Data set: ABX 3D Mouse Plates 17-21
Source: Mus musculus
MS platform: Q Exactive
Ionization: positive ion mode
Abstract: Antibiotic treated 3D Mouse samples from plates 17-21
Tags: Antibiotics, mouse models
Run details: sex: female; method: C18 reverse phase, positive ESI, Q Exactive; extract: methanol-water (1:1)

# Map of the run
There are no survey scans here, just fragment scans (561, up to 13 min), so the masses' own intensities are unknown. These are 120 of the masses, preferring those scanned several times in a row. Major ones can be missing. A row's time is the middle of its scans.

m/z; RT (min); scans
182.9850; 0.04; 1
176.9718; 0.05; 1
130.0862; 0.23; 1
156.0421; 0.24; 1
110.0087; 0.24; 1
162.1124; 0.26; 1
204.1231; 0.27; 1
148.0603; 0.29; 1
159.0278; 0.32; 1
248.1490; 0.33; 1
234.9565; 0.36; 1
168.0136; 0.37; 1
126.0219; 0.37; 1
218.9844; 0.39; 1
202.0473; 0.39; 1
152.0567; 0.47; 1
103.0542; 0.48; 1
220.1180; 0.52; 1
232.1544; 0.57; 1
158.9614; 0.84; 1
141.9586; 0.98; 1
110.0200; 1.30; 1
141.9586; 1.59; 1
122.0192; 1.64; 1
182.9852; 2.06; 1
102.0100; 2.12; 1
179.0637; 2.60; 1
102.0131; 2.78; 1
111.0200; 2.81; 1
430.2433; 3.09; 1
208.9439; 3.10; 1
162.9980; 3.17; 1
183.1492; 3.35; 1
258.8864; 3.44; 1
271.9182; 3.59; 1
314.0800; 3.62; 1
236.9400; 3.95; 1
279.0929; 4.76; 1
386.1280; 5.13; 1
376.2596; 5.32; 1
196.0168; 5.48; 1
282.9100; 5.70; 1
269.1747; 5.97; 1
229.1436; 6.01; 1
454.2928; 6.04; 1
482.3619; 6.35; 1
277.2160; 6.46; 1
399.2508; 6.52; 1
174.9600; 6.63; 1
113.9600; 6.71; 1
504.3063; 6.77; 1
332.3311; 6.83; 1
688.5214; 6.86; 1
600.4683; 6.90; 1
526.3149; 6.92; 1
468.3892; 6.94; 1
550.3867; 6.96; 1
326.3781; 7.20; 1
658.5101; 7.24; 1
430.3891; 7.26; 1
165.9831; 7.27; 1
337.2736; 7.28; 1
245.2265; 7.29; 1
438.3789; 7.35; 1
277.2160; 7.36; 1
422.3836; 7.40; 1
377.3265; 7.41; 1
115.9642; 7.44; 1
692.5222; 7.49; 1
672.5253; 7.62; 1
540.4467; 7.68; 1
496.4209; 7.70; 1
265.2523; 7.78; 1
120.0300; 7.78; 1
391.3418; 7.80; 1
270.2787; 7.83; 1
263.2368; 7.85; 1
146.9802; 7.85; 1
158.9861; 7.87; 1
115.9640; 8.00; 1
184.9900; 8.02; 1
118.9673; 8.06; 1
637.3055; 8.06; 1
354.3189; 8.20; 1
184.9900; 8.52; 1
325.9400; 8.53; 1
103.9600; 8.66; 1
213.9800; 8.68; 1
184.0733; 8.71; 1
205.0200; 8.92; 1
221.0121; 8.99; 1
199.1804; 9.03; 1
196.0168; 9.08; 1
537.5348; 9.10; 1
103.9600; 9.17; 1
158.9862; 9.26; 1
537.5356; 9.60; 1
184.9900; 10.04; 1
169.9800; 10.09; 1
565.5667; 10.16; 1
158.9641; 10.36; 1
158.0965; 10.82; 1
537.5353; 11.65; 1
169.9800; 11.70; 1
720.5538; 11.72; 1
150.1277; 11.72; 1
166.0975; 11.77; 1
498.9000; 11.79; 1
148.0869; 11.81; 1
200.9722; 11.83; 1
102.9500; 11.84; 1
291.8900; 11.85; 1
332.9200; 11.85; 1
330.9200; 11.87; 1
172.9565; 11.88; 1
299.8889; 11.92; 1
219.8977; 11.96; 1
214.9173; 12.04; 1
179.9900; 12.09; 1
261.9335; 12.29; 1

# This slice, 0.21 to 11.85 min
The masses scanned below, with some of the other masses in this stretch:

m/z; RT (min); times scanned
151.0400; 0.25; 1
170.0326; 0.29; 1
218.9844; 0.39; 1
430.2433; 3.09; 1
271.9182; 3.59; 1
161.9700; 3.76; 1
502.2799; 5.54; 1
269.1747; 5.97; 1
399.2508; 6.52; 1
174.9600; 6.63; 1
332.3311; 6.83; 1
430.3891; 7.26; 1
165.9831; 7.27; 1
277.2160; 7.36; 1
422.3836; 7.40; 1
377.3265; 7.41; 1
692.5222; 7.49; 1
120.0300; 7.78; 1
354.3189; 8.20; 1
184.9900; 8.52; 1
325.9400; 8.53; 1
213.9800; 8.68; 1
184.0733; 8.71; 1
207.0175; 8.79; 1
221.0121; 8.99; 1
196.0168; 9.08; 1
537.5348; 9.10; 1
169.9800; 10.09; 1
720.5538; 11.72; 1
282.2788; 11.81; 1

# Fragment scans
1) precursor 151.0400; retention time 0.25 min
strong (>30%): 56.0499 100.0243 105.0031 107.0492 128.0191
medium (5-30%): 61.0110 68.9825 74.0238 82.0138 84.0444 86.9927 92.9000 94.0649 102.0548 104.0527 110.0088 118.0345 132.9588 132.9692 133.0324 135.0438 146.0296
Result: Mass differences fit CO2 to 107.0492.

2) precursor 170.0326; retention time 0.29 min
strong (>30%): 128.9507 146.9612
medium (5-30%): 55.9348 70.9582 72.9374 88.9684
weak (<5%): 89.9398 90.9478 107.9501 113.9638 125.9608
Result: Likely inorganic or metal-containing ion. Confidence 0.80.

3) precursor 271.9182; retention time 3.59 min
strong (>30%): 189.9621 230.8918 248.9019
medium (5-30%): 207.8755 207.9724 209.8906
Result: Likely inorganic or metal-containing ion. Confidence 0.80.

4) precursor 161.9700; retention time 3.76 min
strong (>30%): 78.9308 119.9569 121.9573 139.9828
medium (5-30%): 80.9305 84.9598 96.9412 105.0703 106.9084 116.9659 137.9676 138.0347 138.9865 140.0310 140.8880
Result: Likely inorganic or metal-containing ion. Confidence 0.80.

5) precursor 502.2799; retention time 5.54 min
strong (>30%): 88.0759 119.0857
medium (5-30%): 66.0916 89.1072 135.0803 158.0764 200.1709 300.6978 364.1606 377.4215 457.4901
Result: Formula candidates: C28H40NO7+ 0.45.

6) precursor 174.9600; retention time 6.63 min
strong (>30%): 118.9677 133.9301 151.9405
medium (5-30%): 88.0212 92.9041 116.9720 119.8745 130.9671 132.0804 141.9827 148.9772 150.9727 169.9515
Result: Likely inorganic or metal-containing ion. Confidence 0.80.

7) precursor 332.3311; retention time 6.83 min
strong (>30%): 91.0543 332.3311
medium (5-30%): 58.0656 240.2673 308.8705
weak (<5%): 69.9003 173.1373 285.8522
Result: Benzyl-dimethyl-tetradecylammonium, CCCCCCCCCCCCCC[N+](C)(C)Cc1ccccc1 or a close isomer (C23H42N, [M]+). Confidence 0.92. Class: Benzene and substituted derivatives. This scan alone may not settle the call.
Fragment ions:
- 58.0656: C3H8N+
- 91.0543: C7H7+
- 332.3311: C23H42N+ (precursor)

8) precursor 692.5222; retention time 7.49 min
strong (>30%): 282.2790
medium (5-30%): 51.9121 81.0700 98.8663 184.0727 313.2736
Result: [M+H]+ of C37H74NO8P; a weak lead is LNAPE 16:0/N-16:0, CCCCCCCCCCCCCCCC(=O)NCCOP(=O)(O)OCC(O)COC(=O)CCCCCCCCCCCCCCC or something close to it. Confidence 0.55. Class: Glycerophospholipids.
Fragment ions:
- 81.0700: C6H9+
- 184.0727: C5H15NO4P+
- 282.2790: C18H36NO+
- 313.2736: C19H37O3+

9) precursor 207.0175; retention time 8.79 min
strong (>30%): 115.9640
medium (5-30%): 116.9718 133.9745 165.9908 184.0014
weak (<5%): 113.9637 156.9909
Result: Likely inorganic or metal-containing ion. Confidence 0.80.

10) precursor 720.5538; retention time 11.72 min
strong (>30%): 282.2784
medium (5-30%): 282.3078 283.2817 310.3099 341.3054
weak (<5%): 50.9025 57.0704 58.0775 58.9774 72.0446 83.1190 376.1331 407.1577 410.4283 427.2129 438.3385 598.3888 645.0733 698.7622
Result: Ion C39H79NO8P+, likely [M+H]+ of C39H78NO8P; structure open. Confidence 0.97. Class: Glycerophospholipids.
Fragment ions:
- 72.0446: C3H6NO+
- 282.2784: C18H36NO+
- 310.3099: C20H40NO+
- 341.3054: C21H41O3+

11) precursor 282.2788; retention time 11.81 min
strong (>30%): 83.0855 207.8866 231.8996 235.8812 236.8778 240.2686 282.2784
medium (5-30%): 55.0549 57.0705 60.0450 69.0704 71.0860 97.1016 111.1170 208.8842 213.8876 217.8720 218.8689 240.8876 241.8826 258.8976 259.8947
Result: Composition C18H36NO+; not identified further. Some main peaks are unassigned, so the spectrum may be mixed.

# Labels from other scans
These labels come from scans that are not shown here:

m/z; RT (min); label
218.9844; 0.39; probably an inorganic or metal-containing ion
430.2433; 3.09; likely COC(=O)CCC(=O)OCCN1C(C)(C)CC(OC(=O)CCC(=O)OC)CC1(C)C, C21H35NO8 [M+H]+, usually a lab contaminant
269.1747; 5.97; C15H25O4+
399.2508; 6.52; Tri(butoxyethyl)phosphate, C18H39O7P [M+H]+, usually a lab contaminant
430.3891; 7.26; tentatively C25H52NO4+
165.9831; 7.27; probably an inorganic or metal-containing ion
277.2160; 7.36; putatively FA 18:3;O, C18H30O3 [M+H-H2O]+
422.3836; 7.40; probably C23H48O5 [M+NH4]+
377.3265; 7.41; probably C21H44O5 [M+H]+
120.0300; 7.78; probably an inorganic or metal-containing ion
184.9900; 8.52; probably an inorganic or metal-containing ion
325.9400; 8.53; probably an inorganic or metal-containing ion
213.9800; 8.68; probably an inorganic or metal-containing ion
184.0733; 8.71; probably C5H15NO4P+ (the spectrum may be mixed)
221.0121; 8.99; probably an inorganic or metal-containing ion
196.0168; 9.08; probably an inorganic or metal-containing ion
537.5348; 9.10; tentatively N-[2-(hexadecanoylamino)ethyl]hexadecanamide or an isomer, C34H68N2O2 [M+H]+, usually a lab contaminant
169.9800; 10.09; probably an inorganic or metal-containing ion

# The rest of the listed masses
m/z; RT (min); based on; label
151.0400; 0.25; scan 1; unknown
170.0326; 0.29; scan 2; probably an inorganic or metal-containing ion
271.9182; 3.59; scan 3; probably an inorganic or metal-containing ion
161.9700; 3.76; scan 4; probably an inorganic or metal-containing ion
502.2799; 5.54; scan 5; unknown
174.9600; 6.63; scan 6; probably an inorganic or metal-containing ion
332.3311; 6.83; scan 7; likely Benzyl-dimethyl-tetradecylammonium or an isomer, C23H42N [M]+, usually a lab contaminant
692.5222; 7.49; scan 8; tentatively LNAPE 16:0/N-16:0 or an isomer, C37H74NO8P [M+H]+
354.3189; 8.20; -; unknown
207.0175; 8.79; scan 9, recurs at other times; probably an inorganic or metal-containing ion (perhaps background, or a peak's tail)
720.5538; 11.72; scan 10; probably C39H78NO8P [M+H]+
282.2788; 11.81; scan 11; probably C18H36NO+ (the spectrum may be mixed)